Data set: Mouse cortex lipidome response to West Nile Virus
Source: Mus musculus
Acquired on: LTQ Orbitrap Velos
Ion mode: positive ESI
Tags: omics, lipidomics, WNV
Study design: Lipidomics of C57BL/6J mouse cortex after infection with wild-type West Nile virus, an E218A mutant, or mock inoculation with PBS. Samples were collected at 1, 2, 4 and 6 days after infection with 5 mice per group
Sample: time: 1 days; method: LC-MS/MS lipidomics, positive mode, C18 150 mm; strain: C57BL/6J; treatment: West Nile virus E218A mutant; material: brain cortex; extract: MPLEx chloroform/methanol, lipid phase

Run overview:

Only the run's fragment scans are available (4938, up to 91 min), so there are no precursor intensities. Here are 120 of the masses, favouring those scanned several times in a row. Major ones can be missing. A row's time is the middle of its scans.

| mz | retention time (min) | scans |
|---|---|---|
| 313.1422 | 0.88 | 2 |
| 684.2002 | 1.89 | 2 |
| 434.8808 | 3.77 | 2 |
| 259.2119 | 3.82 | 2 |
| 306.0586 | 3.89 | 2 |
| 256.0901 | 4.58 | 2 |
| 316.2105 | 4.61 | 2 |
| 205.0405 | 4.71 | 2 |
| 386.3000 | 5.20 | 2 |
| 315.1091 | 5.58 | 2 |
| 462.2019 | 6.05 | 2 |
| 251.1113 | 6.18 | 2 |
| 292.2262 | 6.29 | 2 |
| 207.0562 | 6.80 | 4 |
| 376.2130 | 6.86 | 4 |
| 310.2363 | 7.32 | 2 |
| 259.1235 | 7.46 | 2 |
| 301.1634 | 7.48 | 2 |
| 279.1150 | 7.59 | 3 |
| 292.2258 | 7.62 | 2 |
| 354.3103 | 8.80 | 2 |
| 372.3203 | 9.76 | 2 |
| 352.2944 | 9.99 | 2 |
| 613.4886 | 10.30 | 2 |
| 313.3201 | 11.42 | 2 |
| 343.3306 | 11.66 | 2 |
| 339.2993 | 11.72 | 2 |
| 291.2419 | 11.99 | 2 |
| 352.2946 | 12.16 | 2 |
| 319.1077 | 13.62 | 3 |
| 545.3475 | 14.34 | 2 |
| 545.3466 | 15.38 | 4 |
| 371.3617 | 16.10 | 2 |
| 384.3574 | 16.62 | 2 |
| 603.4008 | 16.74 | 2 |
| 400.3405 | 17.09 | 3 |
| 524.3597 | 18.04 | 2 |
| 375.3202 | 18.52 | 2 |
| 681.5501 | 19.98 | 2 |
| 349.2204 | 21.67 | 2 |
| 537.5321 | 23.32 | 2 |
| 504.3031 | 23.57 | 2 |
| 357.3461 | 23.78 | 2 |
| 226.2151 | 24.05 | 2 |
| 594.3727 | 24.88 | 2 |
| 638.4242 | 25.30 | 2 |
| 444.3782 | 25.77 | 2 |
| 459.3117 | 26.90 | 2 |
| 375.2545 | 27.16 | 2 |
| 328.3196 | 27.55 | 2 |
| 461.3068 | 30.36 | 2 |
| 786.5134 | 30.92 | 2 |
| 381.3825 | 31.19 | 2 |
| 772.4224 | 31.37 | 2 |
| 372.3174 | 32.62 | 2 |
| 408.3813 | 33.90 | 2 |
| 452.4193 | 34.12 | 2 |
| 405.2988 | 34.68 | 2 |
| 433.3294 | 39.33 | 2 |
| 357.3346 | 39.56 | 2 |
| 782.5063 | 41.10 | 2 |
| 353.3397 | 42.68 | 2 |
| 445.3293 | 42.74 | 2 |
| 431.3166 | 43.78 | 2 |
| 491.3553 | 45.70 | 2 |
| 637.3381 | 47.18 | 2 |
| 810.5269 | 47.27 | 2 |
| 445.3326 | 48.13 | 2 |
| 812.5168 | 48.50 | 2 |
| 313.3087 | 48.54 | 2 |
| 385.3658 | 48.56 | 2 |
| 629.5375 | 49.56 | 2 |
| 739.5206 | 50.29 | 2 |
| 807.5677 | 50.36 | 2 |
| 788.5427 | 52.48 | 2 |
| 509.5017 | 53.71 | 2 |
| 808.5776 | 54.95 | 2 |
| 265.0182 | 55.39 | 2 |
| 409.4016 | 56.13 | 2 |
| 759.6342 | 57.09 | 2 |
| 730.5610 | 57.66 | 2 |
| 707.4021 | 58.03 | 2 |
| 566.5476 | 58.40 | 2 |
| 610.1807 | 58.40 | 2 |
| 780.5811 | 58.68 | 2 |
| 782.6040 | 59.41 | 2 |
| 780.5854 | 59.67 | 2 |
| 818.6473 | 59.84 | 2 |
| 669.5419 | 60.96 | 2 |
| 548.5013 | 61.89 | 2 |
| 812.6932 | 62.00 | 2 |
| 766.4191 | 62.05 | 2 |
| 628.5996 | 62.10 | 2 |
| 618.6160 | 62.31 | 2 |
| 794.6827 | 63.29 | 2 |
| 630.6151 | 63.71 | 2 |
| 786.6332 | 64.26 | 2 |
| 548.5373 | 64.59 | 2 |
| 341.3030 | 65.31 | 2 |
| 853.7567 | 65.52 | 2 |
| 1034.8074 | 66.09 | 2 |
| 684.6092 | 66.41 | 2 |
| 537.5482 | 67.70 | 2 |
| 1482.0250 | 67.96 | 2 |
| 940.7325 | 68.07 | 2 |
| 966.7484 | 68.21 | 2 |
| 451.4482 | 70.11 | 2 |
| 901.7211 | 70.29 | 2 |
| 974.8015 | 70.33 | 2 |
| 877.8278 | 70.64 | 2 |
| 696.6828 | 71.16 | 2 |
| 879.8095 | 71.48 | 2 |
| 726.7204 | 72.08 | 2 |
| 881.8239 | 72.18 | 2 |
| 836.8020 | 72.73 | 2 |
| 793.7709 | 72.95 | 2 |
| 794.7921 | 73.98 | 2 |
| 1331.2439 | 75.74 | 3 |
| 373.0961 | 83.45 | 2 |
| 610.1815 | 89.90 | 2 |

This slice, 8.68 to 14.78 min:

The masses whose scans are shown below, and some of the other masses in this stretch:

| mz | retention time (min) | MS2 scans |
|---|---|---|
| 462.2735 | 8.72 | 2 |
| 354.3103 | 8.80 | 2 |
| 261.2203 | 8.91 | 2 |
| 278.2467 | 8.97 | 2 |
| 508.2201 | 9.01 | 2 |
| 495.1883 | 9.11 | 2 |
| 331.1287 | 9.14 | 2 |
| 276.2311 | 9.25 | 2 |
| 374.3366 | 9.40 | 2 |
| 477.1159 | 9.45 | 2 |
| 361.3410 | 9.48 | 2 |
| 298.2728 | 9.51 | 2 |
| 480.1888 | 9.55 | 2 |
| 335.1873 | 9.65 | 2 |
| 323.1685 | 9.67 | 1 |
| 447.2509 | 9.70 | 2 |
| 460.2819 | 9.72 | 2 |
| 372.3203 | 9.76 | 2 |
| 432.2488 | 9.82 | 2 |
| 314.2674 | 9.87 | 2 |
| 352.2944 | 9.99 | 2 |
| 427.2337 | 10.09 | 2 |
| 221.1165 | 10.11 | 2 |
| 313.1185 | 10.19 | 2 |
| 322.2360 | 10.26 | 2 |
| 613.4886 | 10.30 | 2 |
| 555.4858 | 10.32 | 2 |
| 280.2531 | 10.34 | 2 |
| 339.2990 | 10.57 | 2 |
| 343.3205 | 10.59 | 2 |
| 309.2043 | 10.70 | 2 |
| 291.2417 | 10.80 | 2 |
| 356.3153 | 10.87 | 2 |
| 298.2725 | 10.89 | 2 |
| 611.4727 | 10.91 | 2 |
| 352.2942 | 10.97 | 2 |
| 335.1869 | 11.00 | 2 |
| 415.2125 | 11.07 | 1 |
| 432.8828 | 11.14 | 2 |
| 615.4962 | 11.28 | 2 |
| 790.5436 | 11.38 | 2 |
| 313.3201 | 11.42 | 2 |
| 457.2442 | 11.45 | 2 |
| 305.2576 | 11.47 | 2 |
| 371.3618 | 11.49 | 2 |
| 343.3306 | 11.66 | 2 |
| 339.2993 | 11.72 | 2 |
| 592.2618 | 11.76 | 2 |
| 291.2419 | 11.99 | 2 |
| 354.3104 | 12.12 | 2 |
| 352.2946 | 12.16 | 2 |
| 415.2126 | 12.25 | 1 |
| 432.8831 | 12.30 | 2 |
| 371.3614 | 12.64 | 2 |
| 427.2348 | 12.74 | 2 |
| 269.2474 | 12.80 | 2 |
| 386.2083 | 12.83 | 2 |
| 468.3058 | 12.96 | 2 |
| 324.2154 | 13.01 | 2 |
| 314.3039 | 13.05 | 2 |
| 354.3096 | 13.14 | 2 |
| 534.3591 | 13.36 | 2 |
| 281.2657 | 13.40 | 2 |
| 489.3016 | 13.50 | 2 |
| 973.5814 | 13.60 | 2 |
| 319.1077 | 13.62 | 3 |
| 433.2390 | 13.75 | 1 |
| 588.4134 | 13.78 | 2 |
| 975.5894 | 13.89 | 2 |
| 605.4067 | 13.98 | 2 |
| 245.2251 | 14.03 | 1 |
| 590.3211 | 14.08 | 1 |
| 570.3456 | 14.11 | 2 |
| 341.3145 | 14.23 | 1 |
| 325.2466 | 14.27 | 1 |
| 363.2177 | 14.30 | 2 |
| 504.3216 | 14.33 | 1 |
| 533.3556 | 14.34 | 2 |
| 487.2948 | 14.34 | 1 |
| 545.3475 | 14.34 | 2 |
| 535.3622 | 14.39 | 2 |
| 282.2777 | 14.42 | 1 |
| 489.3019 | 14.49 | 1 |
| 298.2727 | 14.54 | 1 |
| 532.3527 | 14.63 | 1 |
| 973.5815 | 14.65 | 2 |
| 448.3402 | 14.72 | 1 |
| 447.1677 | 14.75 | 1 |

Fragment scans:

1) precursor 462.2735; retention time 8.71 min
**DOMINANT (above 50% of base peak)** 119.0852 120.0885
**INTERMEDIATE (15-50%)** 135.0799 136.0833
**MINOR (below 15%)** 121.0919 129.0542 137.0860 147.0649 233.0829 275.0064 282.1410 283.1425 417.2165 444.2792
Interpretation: Fragments with one fitting formula: 119.0852 C9H11+. Candidate ion formulas, none certain: C28H36N3O3+ 0.43. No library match.

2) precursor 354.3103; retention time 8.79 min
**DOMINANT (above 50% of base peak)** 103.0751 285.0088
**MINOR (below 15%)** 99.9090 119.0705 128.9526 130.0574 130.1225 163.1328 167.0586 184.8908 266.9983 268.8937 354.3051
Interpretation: Likely siloxane background ion. This scan alone may not settle the call. (p = 0.93)

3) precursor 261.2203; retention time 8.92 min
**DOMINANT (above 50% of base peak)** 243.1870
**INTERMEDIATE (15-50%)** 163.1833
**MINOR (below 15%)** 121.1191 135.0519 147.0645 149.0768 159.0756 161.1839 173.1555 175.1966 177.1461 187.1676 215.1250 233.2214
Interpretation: The ion is C18H29O+. This scan alone may not settle the call. Some main peaks are unassigned, so the spectrum may be mixed.

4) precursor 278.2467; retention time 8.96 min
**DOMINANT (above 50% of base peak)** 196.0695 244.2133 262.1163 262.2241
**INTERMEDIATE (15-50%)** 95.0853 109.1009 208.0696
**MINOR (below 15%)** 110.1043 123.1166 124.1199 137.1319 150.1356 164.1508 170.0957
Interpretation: The ion is C18H32NO+. This scan alone may not settle the call. Some main peaks are unassigned, so the spectrum may be mixed.

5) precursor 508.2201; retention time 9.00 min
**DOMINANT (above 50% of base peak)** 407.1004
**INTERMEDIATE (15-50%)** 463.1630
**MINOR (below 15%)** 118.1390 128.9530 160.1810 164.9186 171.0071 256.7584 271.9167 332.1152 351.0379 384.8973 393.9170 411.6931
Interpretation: Losses from the precursor: C2H7N to 463.1630. Candidate ion formulas, none certain: C31H30N3O4+ 0.33. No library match.

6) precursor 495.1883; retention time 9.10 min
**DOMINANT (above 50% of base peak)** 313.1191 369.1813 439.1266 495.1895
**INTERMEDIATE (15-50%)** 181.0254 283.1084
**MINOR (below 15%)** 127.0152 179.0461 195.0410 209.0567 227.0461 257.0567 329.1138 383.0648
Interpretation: Losses from the precursor: C4H8 to 439.1266. Candidate ion formulas, none certain: C21H37O9P2+ 0.58. If right, neutral C21H36O9P2, [M+H]+. Under C21H37O9P2+: fragments: 439.1266 C17H29O9P2+, 383.0648 C13H21O9P2+, 369.1813 C19H30O5P+, 329.1138 C15H22O6P+, 313.1191 C15H22O5P+, 283.1084 C14H20O4P+, 227.0461 C10H12O4P+, 209.0567 C7H14O5P+, 195.0410 C6H12O5P+, 181.0254 C5H10O5P+, 179.0461 C6H12O4P+, 127.0152 C2H8O4P+. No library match.

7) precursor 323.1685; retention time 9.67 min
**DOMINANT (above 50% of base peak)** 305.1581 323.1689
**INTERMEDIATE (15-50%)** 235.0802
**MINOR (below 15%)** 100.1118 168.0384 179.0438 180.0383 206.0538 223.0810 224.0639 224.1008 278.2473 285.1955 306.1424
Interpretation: Losses from the precursor: NH3 to 306.1424, H2O to 305.1581. Candidate ion formulas, none certain: C13H24N4NaO4+ 0.13. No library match.

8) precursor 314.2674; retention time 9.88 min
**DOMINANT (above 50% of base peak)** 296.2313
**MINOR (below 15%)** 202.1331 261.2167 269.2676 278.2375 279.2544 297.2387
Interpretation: Best ion formula, uncertain: C18H36NO3+. Another ion of the same compound would help confirm this. Some main peaks are unassigned, so the spectrum may be mixed.

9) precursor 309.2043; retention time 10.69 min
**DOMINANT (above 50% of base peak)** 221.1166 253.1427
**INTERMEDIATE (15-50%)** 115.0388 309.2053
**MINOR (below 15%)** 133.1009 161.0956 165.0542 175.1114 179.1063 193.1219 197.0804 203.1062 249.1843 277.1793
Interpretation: The ion is C18H29O4+. (p = 0.99).
Peak formulas, by exact mass:
m/z 115.0388 C5H7O3+
m/z 133.1009 C10H13+
m/z 165.0542 C9H9O3+
m/z 175.1114 C12H15O+
m/z 193.1219 C12H17O2+
m/z 197.0804 C10H13O4+
m/z 221.1166 C13H17O3+ (loss of C5H12O)
m/z 253.1427 C14H21O4+ (loss of C4H8)
m/z 277.1793 C17H25O3+ (loss of CH4O)
m/z 309.2053 precursor

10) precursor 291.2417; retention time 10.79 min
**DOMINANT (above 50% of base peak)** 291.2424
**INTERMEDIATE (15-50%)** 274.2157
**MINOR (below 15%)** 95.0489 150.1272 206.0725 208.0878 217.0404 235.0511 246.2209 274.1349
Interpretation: The ion is C18H31N2O+. (p = 0.95).
Peak formulas, by exact mass:
m/z 95.0489 C6H7O+
m/z 150.1272 C10H16N+
m/z 274.2157 C18H28NO+ (loss of NH3)
m/z 291.2424 precursor

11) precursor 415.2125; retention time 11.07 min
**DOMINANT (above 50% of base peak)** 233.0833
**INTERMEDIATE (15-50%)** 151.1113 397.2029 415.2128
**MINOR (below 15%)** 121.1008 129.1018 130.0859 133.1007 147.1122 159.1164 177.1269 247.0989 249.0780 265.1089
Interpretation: Best ion formula, uncertain: C24H32ClN2O2+. (p = 0.53).
Peak formulas, by exact mass:
m/z 129.1018 C6H13N2O+
m/z 130.0859 C6H12NO2+
m/z 147.1122 C6H15N2O2+
m/z 151.1113 C10H15O+
m/z 159.1164 C12H15+
m/z 177.1269 C12H17O+
m/z 233.0833 C13H14ClN2+
m/z 247.0989 C14H16ClN2+
m/z 397.2029 C24H30ClN2O+ (loss of H2O)
m/z 415.2128 precursor

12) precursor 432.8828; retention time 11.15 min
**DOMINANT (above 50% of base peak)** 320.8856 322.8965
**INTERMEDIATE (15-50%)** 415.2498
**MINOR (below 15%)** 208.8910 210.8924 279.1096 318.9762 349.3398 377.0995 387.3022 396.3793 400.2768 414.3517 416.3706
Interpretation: Likely inorganic or metal-containing ion. This scan alone may not settle the call. (p = 0.78)

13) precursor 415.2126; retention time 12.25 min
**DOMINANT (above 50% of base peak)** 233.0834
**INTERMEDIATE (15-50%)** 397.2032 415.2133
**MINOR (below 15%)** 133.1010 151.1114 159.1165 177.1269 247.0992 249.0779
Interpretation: Best ion formula, uncertain: C24H32ClN2O2+. (p = 0.53).
Peak formulas, by exact mass:
m/z 151.1114 C10H15O+
m/z 159.1165 C12H15+
m/z 177.1269 C12H17O+
m/z 233.0834 C13H14ClN2+
m/z 397.2032 C24H30ClN2O+ (loss of H2O)
m/z 415.2133 precursor

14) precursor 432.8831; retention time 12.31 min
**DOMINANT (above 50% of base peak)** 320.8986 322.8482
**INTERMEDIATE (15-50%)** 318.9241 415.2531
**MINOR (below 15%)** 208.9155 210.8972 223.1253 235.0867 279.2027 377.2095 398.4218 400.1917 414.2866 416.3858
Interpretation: Likely inorganic or metal-containing ion. This scan alone may not settle the call. (p = 0.78)

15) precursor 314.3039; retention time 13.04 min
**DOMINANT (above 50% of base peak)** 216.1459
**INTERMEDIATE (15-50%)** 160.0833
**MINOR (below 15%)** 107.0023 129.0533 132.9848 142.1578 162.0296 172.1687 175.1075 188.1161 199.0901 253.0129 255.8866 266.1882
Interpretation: Best ion formula, uncertain: C19H40NO2+. This scan alone may not settle the call.

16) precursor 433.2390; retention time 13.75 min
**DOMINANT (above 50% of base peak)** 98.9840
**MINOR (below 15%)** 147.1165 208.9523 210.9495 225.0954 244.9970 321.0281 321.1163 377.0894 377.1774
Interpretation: Candidate ion formulas, none certain: C19H38NaO9+ 0.09. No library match.

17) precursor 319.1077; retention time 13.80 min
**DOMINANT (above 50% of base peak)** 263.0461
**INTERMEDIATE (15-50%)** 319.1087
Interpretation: Best ion formula, uncertain: C16H16FN2O4+. This scan alone may not settle the call. (p = 0.80).
Peak formulas, by exact mass:
m/z 263.0461 C12H8FN2O4+ (loss of C4H8)
m/z 319.1087 precursor

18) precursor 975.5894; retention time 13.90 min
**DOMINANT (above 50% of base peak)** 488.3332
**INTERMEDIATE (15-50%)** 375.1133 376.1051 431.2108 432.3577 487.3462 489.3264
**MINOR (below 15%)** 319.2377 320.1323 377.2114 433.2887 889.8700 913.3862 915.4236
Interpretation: Best ion formula, uncertain: C58H87O8P2+. What was isolated is the M+2 isotope of that ion. (p = 0.62)

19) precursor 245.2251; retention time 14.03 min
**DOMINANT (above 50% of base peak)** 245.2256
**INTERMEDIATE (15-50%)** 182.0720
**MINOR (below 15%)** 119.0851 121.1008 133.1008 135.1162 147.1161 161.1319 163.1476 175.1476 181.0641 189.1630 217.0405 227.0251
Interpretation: Best ion formula, uncertain: C18H29+.

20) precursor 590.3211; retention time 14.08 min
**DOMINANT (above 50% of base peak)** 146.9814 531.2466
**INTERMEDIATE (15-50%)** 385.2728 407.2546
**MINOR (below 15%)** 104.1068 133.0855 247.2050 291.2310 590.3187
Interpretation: Likely the lipid LPC 22:6 (C30H50NO7P, [M+Na]+). (p = 0.76).
Peak formulas, by exact mass:
m/z 146.9814 C2H5NaO4P+
m/z 385.2728 C25H37O3+
m/z 531.2466 C27H41NaO7P+ (loss of C3H9N)
m/z 590.3187 precursor

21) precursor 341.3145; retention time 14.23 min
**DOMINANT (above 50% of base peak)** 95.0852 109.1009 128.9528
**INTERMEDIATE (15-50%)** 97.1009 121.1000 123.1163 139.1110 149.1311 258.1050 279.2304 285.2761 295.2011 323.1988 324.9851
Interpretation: Fragments with one fitting formula: 123.1163 C9H15+, 109.1009 C8H13+, 97.1009 C7H13+, 95.0852 C7H11+. No confident formula. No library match.

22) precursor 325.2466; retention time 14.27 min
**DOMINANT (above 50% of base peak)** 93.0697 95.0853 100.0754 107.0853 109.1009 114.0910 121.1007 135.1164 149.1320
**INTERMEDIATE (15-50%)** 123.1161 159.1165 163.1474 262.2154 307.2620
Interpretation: Best ion formula, uncertain: C18H33N2O3+. This scan alone may not settle the call. (p = 0.65).
Peak formulas, by exact mass:
m/z 93.0697 C7H9+
m/z 95.0853 C7H11+
m/z 100.0754 C5H10NO+
m/z 107.0853 C8H11+
m/z 109.1009 C8H13+
m/z 114.0910 C6H12NO+
m/z 121.1007 C9H13+
m/z 123.1161 C9H15+
m/z 135.1164 C10H15+
m/z 149.1320 C11H17+
m/z 159.1165 C12H15+
m/z 163.1474 C12H19+
m/z 262.2154 C17H28NO+ (loss of CH5NO2)

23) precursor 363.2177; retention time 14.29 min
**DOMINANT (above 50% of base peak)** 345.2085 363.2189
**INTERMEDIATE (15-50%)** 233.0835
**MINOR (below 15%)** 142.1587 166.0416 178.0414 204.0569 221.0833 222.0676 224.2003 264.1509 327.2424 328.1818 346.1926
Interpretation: Likely formula C21H31ClN2O ([M+H]+, ion C21H32ClN2O+). (p = 0.85).
Peak formulas, by exact mass:
m/z 142.1587 C9H20N+
m/z 178.0414 C10H9ClN+
m/z 204.0569 C12H11ClN+
m/z 222.0676 C12H13ClNO+
m/z 233.0835 C13H14ClN2+
m/z 264.1509 C16H23ClN+ (loss of C5H9NO)
m/z 327.2424 C21H31N2O+ (loss of HCl)
m/z 345.2085 C21H30ClN2+ (loss of H2O)
m/z 346.1926 C21H29ClNO+ (loss of NH3)
m/z 363.2189 precursor

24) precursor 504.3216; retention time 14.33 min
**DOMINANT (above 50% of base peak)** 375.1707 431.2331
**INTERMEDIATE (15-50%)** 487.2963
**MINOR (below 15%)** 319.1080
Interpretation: Best ion formula, uncertain: C29H47NO4P+. (p = 0.59).
Peak formulas, by exact mass:
m/z 319.1080 C17H20O4P+
m/z 375.1707 C21H28O4P+
m/z 431.2331 C25H36O4P+ (loss of C4H11N)
m/z 487.2963 C29H44O4P+ (loss of NH3)
Possible structures for C29H43O4P [M+NH4]+ (probability):
CC(C)(C)c1cc2c(c(C(C)(C)C)c1)OP(=O)(O)Oc1c(cc(C(C)(C)C)cc1C(C)(C)C)C2: 47%
none of these: 53%

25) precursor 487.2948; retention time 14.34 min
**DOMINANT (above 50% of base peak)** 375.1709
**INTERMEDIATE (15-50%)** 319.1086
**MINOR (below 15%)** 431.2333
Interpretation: [M+H]+ of C29H43O4P; best candidate, uncertain: CC(C)(C)c1cc2c(c(C(C)(C)C)c1)OP(=O)(O)Oc1c(cc(C(C)(C)C)cc1C(C)(C)C)C2. (p = 0.54). Likely class: Organic phosphoric acids and derivatives.
Peak formulas, by exact mass:
m/z 319.1086 C17H20O4P+
m/z 375.1709 C21H28O4P+
m/z 431.2333 C25H36O4P+ (loss of C4H8)
Possible structures for C29H43O4P [M+H]+ (probability):
CC(C)(C)c1cc2c(c(C(C)(C)C)c1)OP(=O)(O)Oc1c(cc(C(C)(C)C)cc1C(C)(C)C)C2: 54%
CC(C)(C)c1ccc2c(C(C)(C)C)c1Cc1c(C(C)(C)C)ccc(c1C(C)(C)C)OP(=O)(O)O2: 4%
COP1(=O)Oc2c(cc(C(C)(C)C)cc2C(C)(C)C)-c2cc(C(C)(C)C)cc(C(C)(C)C)c2O1: 4%
CC(C)(C)c1cc2c(c(C(C)(C)C)c1)Cc1c(cc(C(C)(C)C)cc1C(C)(C)C)OP(=O)(O)O2: 4%
none of these: 34%

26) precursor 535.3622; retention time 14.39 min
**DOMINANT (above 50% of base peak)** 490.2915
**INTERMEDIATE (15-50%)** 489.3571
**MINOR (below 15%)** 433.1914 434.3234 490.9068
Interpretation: Losses from the precursor: CH2O2 to 489.3571. Candidate ion formulas, none certain: C32H47N4O3+ 0.18; C31H51O7+ 0.16. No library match.

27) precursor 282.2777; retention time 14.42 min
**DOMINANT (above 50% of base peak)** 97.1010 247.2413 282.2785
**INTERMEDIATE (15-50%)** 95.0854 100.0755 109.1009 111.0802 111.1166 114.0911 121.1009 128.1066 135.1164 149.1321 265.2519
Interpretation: A weak lead: FA 18:1 amide, C18H35NO, [M+H]+. (p = 0.53).
Peak formulas, by exact mass:
m/z 95.0854 C7H11+
m/z 97.1010 C7H13+
m/z 100.0755 C5H10NO+
m/z 109.1009 C8H13+
m/z 111.0802 C7H11O+
m/z 111.1166 C8H15+
m/z 114.0911 C6H12NO+
m/z 121.1009 C9H13+
m/z 128.1066 C7H14NO+
m/z 135.1164 C10H15+
m/z 149.1321 C11H17+
m/z 247.2413 C18H31+ (loss of H2O + NH3)
m/z 265.2519 C18H33O+ (loss of NH3)
m/z 282.2785 precursor

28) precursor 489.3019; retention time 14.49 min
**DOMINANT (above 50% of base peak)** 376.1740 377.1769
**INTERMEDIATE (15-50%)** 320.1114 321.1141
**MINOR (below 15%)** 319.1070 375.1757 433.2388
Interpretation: Best ion formula, uncertain: C29H44O4P+. What was isolated is the M+2 isotope of that ion.

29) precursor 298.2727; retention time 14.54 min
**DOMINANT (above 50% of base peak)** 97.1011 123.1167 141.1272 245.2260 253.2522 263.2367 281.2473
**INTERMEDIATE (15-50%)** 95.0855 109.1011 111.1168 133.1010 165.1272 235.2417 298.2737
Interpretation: The ion is C18H36NO2+. (p = 0.98).
Peak formulas, by exact mass:
m/z 95.0855 C7H11+
m/z 97.1011 C7H13+
m/z 109.1011 C8H13+
m/z 111.1168 C8H15+
m/z 123.1167 C9H15+
m/z 133.1010 C10H13+
m/z 141.1272 C9H17O+
m/z 235.2417 C17H31+ (loss of CH5NO2)
m/z 245.2260 C18H29+ (loss of 2 H2O + NH3)
m/z 253.2522 C17H33O+ (loss of CH3NO)
m/z 263.2367 C18H31O+ (loss of H2O + NH3)
m/z 281.2473 C18H33O2+ (loss of NH3)
m/z 298.2737 precursor

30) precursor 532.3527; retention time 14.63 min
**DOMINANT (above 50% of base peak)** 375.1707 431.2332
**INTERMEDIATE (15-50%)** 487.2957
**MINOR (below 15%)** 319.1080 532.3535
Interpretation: Losses from the precursor: C2H7N to 487.2957. Candidate ion formulas, none certain: C31H51NO4P+ 0.30. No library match.

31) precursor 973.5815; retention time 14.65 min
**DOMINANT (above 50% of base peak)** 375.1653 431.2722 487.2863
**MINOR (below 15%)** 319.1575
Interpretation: Best ion formula, uncertain: C58H87O8P2+. This scan alone may not settle the call. (p = 0.82).
Peak formulas, by exact mass:
m/z 319.1575 C15H29O3P2+

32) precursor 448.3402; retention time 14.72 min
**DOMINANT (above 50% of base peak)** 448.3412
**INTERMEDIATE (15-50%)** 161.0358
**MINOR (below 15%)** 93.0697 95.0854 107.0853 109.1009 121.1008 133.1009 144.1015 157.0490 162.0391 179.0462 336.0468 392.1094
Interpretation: The ion is C27H46NO4+. (p = 1.00).
Peak formulas, by exact mass:
m/z 93.0697 C7H9+
m/z 95.0854 C7H11+
m/z 107.0853 C8H11+
m/z 109.1009 C8H13+
m/z 121.1008 C9H13+
m/z 133.1009 C10H13+
m/z 144.1015 C7H14NO2+
m/z 157.0490 C7H9O4+
m/z 448.3412 precursor

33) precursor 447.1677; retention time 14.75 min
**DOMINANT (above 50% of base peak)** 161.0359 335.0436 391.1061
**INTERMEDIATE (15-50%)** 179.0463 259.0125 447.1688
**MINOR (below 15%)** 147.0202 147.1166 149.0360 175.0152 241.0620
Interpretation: Losses from the precursor: C4H8 to 391.1061. Candidate ion formulas, none certain: C20H33O7P2+ 0.43; C25H29NaO4P+ 0.08. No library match.

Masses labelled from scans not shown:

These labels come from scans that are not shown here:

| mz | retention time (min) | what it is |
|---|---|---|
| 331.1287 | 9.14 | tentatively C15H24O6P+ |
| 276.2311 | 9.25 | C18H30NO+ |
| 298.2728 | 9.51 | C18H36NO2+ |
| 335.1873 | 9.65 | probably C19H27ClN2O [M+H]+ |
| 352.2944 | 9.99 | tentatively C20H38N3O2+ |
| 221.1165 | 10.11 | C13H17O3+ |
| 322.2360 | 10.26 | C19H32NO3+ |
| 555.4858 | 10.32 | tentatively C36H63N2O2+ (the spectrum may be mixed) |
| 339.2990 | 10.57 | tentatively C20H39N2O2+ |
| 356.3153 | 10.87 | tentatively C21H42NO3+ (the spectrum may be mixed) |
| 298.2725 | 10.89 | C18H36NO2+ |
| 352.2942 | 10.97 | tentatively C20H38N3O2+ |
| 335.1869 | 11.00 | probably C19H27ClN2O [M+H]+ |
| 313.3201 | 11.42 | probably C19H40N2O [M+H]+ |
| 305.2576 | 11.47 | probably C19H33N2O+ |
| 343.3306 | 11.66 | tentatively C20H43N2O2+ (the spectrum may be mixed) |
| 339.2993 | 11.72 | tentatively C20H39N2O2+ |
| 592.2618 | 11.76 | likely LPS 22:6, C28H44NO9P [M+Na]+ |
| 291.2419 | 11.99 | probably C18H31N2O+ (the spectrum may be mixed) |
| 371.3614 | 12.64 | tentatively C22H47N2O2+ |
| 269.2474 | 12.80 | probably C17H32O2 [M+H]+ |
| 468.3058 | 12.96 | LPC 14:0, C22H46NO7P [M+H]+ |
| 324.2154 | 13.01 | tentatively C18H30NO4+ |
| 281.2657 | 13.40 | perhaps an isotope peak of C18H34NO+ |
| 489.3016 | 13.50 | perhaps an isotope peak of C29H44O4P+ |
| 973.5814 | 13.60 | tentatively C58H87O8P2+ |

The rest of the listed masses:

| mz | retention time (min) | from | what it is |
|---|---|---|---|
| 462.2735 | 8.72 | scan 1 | unlabelled |
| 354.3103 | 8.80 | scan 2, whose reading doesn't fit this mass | unlabelled |
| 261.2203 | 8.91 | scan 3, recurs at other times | probably C18H29O+ (the spectrum may be mixed) (perhaps background, or a peak's tail) |
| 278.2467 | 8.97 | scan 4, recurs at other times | probably C18H32NO+ (the spectrum may be mixed) (perhaps background, or a peak's tail) |
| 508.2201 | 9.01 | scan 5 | unlabelled |
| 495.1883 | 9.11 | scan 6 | unlabelled |
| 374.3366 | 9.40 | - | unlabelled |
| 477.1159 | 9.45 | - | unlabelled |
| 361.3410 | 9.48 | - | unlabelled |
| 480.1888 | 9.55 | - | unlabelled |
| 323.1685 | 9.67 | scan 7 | unlabelled |
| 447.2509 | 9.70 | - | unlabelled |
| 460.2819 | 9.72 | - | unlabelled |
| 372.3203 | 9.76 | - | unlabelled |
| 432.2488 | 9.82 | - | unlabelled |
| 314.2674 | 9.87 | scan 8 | tentatively C18H36NO3+ (the spectrum may be mixed) |
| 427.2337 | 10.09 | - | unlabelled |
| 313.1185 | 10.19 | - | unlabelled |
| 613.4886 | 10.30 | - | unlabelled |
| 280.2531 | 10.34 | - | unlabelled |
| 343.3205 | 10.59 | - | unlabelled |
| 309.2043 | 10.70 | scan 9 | C18H29O4+ |
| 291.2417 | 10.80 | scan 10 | C18H31N2O+ |
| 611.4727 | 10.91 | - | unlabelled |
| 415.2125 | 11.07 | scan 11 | tentatively C24H32ClN2O2+ |
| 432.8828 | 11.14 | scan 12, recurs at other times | probably an inorganic or metal-containing ion (perhaps background, or a peak's tail) |
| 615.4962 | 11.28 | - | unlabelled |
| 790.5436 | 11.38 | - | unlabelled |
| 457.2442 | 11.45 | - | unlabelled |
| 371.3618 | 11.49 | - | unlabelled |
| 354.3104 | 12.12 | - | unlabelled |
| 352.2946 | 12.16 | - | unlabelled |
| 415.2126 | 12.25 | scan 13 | tentatively C24H32ClN2O2+ |
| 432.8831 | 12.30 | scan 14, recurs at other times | probably an inorganic or metal-containing ion (perhaps background, or a peak's tail) |
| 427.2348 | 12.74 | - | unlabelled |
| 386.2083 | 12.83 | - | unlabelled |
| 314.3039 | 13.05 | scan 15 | tentatively C19H40NO2+ |
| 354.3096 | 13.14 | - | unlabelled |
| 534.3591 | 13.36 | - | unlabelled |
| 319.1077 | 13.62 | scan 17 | tentatively C16H16FN2O4+ |
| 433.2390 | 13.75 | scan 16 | unlabelled |
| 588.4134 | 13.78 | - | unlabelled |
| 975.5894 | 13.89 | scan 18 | perhaps an isotope peak of C58H87O8P2+ |
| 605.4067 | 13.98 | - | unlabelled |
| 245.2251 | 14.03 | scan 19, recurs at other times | tentatively C18H29+ (perhaps background, or a peak's tail) |
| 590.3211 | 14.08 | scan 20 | likely LPC 22:6, C30H50NO7P [M+Na]+ |
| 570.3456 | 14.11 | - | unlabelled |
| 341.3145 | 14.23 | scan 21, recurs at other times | unlabelled (perhaps background, or a peak's tail) |
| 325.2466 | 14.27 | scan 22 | tentatively C18H33N2O3+ |
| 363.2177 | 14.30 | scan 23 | probably C21H31ClN2O [M+H]+ |
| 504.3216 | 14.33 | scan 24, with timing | probably [M+NH4]+ of the molecule that gives 487.2948 (C29H43O4P), usually a lab contaminant |
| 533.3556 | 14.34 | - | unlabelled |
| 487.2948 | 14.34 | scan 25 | tentatively CC(C)(C)c1cc2c(c(C(C)(C)C)c1)OP(=O)(O)Oc1c(cc(C(C)(C)C)cc1C(C)(C)C)C2, C29H43O4P [M+H]+, usually a lab contaminant |
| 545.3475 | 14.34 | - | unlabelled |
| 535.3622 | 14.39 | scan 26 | unlabelled |
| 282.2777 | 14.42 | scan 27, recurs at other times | tentatively FA 18:1 amide, C18H35NO [M+H]+, usually a lab contaminant (perhaps background, or a peak's tail) |
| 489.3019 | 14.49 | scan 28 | perhaps an isotope peak of C29H44O4P+ |
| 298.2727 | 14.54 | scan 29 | C18H36NO2+ |
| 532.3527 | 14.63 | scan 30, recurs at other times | unlabelled (perhaps background, or a peak's tail) |
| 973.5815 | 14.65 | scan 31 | tentatively C58H87O8P2+ |
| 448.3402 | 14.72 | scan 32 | C27H46NO4+ |
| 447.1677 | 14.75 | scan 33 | unlabelled |

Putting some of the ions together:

- At 14.34 min, 2 masses probably come from one molecule, tentatively CC(C)(C)c1cc2c(c(C(C)(C)C)c1)OP(=O)(O)Oc1c(cc(C(C)(C)C)cc1C(C)(C)C)C2 (C29H43O4P), usually a lab contaminant: 487.2948 [M+H]+ and 504.3216 [M+NH4]+.